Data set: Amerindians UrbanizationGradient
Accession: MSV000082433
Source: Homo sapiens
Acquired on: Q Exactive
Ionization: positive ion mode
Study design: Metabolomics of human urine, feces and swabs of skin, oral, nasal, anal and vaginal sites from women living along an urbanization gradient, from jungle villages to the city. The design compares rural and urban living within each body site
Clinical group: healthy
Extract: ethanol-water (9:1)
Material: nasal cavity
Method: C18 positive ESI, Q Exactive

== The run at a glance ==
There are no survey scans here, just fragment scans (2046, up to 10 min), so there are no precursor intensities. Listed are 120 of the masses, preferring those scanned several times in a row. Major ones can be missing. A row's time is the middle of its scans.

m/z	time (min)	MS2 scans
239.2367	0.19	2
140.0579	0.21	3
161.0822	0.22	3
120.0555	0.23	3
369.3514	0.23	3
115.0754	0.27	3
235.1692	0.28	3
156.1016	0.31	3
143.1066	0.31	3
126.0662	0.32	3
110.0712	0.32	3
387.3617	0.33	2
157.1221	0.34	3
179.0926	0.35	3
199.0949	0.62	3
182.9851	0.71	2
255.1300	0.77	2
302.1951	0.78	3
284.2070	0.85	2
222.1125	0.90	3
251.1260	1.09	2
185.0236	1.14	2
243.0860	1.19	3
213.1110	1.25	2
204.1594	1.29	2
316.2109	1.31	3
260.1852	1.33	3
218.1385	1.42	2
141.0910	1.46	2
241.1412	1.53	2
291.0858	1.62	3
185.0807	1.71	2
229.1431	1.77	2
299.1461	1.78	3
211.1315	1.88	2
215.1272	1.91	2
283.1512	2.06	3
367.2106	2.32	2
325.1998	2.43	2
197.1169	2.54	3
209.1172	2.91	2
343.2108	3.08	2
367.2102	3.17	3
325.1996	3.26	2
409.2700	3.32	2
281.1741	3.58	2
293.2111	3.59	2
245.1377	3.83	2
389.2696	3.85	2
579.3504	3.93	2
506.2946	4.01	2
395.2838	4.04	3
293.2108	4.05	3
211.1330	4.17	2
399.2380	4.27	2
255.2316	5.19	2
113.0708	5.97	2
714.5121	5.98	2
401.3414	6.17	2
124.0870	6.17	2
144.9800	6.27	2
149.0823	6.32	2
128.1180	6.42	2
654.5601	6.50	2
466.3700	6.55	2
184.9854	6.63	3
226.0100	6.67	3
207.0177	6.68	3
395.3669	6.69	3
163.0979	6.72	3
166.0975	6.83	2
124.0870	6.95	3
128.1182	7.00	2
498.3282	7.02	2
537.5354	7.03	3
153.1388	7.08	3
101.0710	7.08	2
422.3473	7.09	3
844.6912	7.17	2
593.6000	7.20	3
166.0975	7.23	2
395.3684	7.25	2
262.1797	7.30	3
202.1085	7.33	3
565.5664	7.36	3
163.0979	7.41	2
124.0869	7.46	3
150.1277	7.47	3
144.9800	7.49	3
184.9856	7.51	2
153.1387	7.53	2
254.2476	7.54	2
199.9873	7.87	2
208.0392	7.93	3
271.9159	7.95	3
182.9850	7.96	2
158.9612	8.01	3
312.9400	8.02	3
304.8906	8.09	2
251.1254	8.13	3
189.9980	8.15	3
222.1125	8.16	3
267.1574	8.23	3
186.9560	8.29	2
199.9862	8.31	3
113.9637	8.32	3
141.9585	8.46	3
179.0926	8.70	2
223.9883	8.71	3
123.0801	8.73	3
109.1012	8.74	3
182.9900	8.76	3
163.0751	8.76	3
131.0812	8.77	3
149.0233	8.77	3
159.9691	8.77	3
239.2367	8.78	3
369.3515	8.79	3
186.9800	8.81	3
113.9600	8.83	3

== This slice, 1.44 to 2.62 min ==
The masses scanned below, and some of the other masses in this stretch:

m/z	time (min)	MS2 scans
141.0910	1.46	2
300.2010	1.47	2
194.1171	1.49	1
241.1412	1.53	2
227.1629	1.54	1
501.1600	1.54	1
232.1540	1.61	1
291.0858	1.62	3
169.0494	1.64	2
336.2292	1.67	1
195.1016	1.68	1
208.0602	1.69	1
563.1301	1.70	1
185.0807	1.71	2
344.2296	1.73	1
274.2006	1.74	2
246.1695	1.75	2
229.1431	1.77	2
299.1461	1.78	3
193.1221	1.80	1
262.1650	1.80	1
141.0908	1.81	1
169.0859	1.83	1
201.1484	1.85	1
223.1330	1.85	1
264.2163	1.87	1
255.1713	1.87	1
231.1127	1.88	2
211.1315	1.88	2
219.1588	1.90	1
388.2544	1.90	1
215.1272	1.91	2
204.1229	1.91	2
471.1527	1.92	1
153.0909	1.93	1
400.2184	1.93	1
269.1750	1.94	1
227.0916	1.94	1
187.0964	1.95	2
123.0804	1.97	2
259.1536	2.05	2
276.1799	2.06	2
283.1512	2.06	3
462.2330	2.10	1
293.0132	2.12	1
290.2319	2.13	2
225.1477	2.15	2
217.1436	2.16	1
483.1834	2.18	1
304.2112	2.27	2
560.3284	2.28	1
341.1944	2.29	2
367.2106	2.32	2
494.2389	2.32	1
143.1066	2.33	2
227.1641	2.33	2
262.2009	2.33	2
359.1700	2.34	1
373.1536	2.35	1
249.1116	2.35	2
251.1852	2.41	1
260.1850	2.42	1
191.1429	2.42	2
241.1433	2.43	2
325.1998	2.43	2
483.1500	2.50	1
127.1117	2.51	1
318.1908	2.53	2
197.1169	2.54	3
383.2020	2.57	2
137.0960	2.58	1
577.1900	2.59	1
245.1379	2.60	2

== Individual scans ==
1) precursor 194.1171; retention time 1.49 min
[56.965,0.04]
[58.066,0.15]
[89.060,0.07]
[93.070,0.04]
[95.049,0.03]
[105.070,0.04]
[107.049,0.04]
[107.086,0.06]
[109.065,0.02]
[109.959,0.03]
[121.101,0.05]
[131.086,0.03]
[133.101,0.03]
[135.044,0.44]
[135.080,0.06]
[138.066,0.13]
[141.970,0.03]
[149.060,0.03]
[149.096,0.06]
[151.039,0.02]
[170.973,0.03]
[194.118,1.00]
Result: Ion formula C11H16NO2+; adduct and structure open.

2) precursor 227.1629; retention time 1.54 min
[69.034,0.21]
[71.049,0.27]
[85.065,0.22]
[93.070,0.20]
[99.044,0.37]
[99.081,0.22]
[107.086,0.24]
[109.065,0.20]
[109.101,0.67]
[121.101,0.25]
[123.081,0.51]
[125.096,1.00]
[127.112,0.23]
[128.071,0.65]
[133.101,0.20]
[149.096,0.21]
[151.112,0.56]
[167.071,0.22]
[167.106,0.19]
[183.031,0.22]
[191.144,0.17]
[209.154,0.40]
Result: C13H23O3+; most likely C13H22O3 as [M+H]+. No structure assigned.

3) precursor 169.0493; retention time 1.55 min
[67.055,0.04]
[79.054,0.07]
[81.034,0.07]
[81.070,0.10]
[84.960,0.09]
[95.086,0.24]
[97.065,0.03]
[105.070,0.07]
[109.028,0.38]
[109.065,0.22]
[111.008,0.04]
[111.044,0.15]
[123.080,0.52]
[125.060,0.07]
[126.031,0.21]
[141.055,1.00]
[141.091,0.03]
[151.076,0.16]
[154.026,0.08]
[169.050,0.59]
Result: C8H9O4+; most likely C8H8O4 as [M+H]+. No structure assigned.
Candidates for C8H8O4 [M+H]+, with the chance of each:
  2,6-Dimethoxyquinone, COC1=CC(=O)C=C(OC)C1=O: 18%
  2,5-Dimethoxy-1,4-benzoquinone, COC1=CC(=O)C(OC)=CC1=O: 14%
  4,5-dimethoxycyclohexa-3,5-diene-1,2-dione, COC1=CC(=O)C(=O)C=C1OC: 5%
  3,5-dimethoxycyclohexa-3,5-diene-1,2-dione, COC1=CC(=O)C(=O)C(OC)=C1: 4%
  something else: 59%

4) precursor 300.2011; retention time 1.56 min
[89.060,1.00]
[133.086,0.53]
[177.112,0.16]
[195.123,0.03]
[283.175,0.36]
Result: Fragments: 283.175 C12H27O7+, 89.060 C4H9O2+. Best structure, with high confidence: Hexaethylene glycol, OCCOCCOCCOCCOCCOCCO (C12H26O7, [M+NH4]+).
Candidates for C12H26O7 [M+NH4]+, with the chance of each:
  Hexaethylene glycol, OCCOCCOCCOCCOCCOCCO: 94%
  something else: 6%

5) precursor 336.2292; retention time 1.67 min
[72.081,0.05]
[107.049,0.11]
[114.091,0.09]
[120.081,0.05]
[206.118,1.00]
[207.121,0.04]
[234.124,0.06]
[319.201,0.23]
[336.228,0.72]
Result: C18H30N3O3+; most likely C18H29N3O3 as [M+H]+. No structure assigned. Likely class: Phenols.
Candidates for C18H29N3O3 [M+H]+, with the chance of each:
  CC(=O)NCCCCNCCCNC(=O)CCc1ccc(O)cc1 (in silico): 20%
  something else: 80%

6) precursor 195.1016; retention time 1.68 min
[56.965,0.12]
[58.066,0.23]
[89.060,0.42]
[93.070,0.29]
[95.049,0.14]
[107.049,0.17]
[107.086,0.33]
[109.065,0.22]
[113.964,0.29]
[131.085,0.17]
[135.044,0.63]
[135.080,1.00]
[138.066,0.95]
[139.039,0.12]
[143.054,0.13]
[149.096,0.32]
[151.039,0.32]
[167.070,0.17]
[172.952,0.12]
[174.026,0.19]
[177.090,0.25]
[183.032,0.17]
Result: Ion formula C11H15O3+; adduct and structure open.

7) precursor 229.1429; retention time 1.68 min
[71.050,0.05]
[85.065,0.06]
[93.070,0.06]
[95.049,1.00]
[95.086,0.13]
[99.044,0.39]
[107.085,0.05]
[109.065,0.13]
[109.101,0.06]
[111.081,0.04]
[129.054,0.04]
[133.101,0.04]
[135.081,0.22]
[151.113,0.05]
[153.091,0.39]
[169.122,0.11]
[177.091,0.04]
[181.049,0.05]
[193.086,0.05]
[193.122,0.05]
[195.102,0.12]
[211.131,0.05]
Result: C12H21O4+; most likely C12H20O4 as [M+H]+. No structure assigned.

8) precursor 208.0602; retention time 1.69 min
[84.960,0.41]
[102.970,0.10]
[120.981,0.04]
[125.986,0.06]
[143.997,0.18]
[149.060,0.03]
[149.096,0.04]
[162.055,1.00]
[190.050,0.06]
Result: C10H10NO4+; most likely C10H9NO4 as [M+H]+. No structure assigned.
Candidates for C10H9NO4 [M+H]+, with the chance of each:
  2-(6-hydroxy-2-oxo-1,3-dihydroindol-3-yl)acetic acid, O=C(O)CC1C(=O)Nc2cc(O)ccc21: 9%
  2-(7-hydroxy-2-oxo-1,3-dihydroindol-3-yl)acetic acid, O=C(O)CC1C(=O)Nc2c(O)cccc21: 6%
  2-(5-hydroxy-2-oxo-1,3-dihydroindol-3-yl)acetic acid, O=C(O)CC1C(=O)Nc2ccc(O)cc21 (in silico): 4%
  2-(5,6-dihydroxy-1H-indol-3-yl)acetic acid, O=C(O)Cc1c[nH]c2cc(O)c(O)cc12: 3%
  something else: 78%

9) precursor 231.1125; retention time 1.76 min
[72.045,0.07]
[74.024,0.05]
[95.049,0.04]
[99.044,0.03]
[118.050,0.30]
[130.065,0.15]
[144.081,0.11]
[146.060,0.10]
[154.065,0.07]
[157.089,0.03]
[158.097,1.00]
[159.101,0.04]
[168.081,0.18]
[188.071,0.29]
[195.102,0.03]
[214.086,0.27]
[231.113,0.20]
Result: Fragments: 214.086 C13H12NO2+, 188.071 C11H10NO2+, 168.081 C12H10N+, 158.097 C11H12N+. C13H14N2O2, [M+H]+: Tetrahydroharman-3-carboxylic acid or an isomer (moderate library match). CC1NC(C(=O)O)Cc2c1[nH]c1ccccc21

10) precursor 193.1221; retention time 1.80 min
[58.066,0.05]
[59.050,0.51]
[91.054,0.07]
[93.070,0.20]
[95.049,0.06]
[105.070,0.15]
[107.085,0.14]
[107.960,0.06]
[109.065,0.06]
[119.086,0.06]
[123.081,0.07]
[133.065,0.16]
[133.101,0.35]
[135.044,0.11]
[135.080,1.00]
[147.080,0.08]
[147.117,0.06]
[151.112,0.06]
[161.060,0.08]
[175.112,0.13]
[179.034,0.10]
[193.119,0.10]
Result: Elutes with scan 7, and together they fit one molecule, C12H20O4, as [M+H]+ there and [M+H-2H2O]+ here. So this ion is probably C12H17O2+.

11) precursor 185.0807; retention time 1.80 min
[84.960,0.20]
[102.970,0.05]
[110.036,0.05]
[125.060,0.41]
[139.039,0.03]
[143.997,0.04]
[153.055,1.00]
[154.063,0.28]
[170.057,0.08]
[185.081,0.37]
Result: C9H12O4, seen as [M+H]+. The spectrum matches 3,4,5-Trimethoxyphenol, COc1cc(O)cc(OC)c1OC (MSI level 2).

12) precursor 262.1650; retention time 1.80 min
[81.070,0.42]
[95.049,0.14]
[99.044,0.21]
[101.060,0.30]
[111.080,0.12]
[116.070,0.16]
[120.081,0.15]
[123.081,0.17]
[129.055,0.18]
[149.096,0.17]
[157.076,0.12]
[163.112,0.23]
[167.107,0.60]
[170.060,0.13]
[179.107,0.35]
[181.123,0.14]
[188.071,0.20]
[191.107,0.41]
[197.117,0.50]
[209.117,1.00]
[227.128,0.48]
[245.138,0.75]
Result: Ion formula C12H24NO5+; adduct and structure open.

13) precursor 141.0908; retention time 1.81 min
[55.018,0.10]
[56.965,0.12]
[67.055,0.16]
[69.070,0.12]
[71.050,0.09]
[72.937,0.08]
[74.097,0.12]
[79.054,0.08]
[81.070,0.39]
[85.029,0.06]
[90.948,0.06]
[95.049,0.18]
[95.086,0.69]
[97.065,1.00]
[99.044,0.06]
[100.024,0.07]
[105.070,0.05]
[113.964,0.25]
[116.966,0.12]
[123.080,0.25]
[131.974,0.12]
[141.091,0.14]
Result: Assigned ions: 97.065 C6H9O+, 95.086 C7H11+, 81.070 C6H9+. Ion formula C8H13O2+; adduct and structure open.

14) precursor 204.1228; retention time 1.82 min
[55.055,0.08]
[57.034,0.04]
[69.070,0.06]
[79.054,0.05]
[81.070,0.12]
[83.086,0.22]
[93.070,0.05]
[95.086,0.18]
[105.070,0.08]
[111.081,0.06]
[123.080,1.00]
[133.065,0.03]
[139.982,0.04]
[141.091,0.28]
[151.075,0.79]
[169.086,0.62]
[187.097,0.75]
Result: Ion formula C9H18NO4+; adduct and structure open.

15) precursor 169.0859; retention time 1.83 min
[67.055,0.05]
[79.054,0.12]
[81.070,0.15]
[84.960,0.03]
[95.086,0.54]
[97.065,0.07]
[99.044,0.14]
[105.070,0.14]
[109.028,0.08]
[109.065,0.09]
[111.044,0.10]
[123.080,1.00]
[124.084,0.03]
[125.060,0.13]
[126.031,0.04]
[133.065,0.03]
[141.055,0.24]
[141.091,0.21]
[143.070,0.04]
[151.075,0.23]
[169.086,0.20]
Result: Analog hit: Terrein | CCCC1CC(=O)C(=O)C1=O | [M+H]+ | delta +14.0157 | +CH2. Ion C9H13O3+, neutral C9H12O3. The scaffold is a hypothesis.

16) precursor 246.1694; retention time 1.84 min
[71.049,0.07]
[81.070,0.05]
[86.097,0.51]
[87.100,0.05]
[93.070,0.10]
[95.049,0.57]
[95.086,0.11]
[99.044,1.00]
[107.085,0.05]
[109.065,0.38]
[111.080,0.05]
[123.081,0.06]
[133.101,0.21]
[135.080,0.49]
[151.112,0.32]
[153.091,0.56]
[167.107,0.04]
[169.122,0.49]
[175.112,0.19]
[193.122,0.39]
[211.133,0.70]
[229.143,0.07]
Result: Comes out with scan 7, and together they fit one molecule, C12H20O4, as [M+H]+ there and [M+NH4]+ here. That would make the ion C12H24NO4+.

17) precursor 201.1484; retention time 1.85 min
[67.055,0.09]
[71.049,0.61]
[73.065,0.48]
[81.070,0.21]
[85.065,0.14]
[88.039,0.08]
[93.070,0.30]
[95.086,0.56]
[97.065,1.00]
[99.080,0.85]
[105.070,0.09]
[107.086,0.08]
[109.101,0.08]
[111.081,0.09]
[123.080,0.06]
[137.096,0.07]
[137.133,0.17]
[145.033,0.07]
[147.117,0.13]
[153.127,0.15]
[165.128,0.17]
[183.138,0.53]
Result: Assigned ions: 99.080 C6H11O+, 97.065 C6H9O+, 71.049 C4H7O+. Ion formula C11H21O3+; adduct and structure open.

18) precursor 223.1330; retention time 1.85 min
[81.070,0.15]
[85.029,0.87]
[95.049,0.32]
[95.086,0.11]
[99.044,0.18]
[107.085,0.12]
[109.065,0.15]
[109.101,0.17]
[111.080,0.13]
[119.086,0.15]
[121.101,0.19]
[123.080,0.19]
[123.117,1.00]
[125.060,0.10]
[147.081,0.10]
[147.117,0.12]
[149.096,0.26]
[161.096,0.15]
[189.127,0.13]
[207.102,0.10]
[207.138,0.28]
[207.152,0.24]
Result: Ion formula C13H19O3+; adduct and structure open.

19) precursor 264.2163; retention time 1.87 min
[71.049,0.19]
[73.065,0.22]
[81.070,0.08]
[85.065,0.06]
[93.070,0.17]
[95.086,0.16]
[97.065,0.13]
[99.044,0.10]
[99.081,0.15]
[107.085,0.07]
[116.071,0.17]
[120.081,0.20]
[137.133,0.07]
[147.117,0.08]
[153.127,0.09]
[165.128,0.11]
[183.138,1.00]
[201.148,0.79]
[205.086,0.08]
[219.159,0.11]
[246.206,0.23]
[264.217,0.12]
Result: Assigned ions: 201.148 C11H21O3+, 183.138 C11H19O2+. Tentative composition C13H30NO4+.

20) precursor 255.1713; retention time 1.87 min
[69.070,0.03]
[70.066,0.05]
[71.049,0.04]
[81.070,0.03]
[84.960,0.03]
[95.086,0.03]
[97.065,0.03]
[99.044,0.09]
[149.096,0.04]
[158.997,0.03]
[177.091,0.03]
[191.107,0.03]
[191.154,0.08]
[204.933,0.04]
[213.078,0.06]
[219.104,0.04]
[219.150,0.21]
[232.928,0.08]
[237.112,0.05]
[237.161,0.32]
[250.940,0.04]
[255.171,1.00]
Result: Peaks explained: 237.161 C13H21N2O2+, 219.150 C13H19N2O+. Ion formula C13H23N2O3+; adduct and structure open.

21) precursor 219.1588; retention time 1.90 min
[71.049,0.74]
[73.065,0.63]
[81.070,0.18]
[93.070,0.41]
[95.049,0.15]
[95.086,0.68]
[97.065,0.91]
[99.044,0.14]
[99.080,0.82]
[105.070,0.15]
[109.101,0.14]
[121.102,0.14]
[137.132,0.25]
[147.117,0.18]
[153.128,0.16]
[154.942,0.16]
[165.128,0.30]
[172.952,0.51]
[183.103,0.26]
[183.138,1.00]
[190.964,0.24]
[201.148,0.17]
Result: C11H23O4+; most likely C11H22O4 as [M+H]+. No structure assigned.

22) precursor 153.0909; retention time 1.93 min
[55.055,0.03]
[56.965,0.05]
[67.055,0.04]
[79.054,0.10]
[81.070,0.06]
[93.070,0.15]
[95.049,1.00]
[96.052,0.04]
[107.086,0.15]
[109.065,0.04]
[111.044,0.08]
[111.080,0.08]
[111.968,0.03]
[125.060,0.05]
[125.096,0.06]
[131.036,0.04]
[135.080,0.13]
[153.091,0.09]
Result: Fragments: 135.080 C9H11O+, 107.086 C8H11+, 95.049 C6H7O+, 93.070 C7H9+. Ion formula C9H13O2+; adduct and structure open.

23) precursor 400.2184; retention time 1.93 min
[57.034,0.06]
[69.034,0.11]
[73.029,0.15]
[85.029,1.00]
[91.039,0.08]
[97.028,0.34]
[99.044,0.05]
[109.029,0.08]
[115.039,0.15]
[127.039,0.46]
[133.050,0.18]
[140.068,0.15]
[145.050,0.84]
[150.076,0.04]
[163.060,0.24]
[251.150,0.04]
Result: C16H34NO10+; most likely C16H30O10 as [M+NH4]+. No structure assigned.
Candidates for C16H30O10 [M+NH4]+, with the chance of each:
  CC(C)CCOC1OC(COC2OCC(O)C(O)C2O)C(O)C(O)C1O: 10%
  CCCCCOC1OC(COC2OCC(O)C(O)C2O)C(O)C(O)C1O (in silico): 8%
  something else: 82%

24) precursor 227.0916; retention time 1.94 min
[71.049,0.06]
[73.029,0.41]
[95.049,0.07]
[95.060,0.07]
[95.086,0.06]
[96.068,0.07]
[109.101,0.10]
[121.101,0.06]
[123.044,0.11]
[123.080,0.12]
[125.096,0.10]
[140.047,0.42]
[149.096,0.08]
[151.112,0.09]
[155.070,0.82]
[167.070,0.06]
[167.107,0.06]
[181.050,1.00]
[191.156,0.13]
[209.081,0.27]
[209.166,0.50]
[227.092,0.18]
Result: Peaks explained: 209.081 C11H13O4+, 181.050 C9H9O4+, 155.070 C8H11O3+, 73.029 C3H5O2+. C11H15O5+; most likely C11H14O5 as [M+H]+. No structure assigned.
Candidates for C11H14O5 [M+H]+, with the chance of each:
  COc1cc(C(=O)CCO)cc(OC)c1O: 22%
  something else: 78%

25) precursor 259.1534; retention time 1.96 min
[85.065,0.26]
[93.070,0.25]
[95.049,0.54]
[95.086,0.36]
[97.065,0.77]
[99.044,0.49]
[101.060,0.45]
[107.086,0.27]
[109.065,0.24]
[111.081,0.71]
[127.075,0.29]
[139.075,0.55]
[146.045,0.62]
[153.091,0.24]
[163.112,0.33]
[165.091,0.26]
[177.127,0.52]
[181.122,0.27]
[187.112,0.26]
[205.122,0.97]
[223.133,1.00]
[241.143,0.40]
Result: Fragment formulas: 223.133 C13H19O3+, 205.122 C13H17O2+, 111.081 C7H11O+, 97.065 C6H9O+. Ion formula C13H23O5+; adduct and structure open.

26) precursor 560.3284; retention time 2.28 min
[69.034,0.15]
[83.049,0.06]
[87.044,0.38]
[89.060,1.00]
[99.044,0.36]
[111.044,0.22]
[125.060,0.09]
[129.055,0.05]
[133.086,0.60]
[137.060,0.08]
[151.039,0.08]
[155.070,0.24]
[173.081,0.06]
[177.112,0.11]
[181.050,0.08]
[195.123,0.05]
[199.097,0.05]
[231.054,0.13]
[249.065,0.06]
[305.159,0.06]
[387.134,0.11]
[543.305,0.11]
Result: Assigned product ions: 89.060 C4H9O2+, 87.044 C4H7O2+. C24H50NO13+; most likely C24H46O13 as [M+NH4]+. No structure assigned.

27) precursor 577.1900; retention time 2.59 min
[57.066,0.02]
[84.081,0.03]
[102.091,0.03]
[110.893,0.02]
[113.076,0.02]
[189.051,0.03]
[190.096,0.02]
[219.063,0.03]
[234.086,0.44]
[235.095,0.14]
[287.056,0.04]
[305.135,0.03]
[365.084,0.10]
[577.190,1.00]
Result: C26H34NaO13+; most likely C26H34O13 as [M+Na]+. No structure assigned.
Candidates for C26H34O13 [M+Na]+, with the chance of each:
  COc1cc(C(=O)OCC2OC(Oc3c(OC)cc(CCCO)cc3OC)C(O)C(O)C2O)cc(OC)c1O (in silico): 20%
  something else: 80%

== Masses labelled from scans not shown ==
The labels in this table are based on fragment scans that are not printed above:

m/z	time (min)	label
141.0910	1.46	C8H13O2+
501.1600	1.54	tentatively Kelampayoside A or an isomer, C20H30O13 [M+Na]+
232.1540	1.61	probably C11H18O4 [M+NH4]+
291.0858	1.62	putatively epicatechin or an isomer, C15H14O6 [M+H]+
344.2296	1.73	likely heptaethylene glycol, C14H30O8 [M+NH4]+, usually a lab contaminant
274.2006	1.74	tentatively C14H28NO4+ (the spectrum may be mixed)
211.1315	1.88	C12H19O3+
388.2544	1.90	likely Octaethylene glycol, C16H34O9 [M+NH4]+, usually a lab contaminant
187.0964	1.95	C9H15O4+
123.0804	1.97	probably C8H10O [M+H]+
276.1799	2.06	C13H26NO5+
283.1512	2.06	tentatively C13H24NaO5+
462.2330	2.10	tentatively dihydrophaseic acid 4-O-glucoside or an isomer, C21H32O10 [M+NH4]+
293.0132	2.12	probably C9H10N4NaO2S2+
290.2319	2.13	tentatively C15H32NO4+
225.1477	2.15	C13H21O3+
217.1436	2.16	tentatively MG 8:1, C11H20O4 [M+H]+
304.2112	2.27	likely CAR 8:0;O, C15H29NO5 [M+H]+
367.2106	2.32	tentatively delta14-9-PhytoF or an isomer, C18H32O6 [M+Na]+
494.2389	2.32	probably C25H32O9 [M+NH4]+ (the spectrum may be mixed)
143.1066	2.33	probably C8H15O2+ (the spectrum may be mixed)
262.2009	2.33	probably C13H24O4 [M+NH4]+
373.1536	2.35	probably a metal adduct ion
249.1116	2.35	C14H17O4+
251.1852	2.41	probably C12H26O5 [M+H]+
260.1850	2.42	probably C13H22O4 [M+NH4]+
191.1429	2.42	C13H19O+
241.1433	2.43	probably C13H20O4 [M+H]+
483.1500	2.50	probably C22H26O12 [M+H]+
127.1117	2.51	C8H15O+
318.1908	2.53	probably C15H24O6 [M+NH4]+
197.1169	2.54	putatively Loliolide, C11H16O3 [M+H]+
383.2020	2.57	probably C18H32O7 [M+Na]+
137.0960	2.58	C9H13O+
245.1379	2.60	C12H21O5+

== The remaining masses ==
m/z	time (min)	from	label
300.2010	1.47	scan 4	Hexaethylene glycol, C12H26O7 [M+NH4]+, usually a lab contaminant
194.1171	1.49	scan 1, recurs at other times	C11H16NO2+ (perhaps background, or a peak's tail)
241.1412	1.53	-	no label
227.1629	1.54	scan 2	probably C13H22O3 [M+H]+
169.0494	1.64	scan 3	probably C8H8O4 [M+H]+
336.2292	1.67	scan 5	probably C18H29N3O3 [M+H]+
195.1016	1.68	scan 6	C11H15O3+
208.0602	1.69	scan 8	probably C10H9NO4 [M+H]+
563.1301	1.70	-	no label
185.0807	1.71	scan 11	putatively 3,4,5-Trimethoxyphenol, C9H12O4 [M+H]+
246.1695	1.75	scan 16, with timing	probably [M+NH4]+ of the molecule that gives 229.1431 (C12H20O4)
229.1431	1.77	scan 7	probably C12H20O4 [M+H]+
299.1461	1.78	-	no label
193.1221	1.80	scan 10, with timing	probably [M+H-2H2O]+ of the molecule that gives 229.1431 (C12H20O4)
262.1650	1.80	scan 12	C12H24NO5+
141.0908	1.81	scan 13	C8H13O2+
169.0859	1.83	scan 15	probably C9H12O3 [M+H]+
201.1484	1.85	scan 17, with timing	probably [M+H-H2O]+ of the molecule that gives 219.1588 (C11H22O4)
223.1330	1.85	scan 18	C13H19O3+
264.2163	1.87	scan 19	tentatively C13H30NO4+
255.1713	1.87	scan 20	C13H23N2O3+
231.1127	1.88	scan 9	tentatively Tetrahydroharman-3-carboxylic acid or an isomer, C13H14N2O2 [M+H]+
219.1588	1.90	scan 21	probably C11H22O4 [M+H]+
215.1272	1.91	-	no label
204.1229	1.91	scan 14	C9H18NO4+
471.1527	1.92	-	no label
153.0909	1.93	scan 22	C9H13O2+
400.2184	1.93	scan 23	probably C16H30O10 [M+NH4]+
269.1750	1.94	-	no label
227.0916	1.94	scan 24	probably C11H14O5 [M+H]+
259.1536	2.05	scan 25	C13H23O5+
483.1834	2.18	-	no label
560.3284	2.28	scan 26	probably C24H46O13 [M+NH4]+
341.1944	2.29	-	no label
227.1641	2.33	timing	probably [M+H-H2O]+ of the molecule that gives 262.2009 (C13H24O4)
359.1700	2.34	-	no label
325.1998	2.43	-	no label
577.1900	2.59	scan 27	probably C26H34O13 [M+Na]+

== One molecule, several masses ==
- At 1.77 min, 3 masses probably come from one molecule, C12H20O4: 229.1431 [M+H]+, 246.1695 [M+NH4]+ and 193.1221 [M+H-2H2O]+.
- At 1.90 min, 2 masses probably come from one molecule, C11H22O4: 219.1588 [M+H]+ and 201.1484 [M+H-H2O]+.
- At 2.33 min, 2 masses probably come from one molecule, C13H24O4: 262.2009 [M+NH4]+ and 227.1641 [M+H-H2O]+.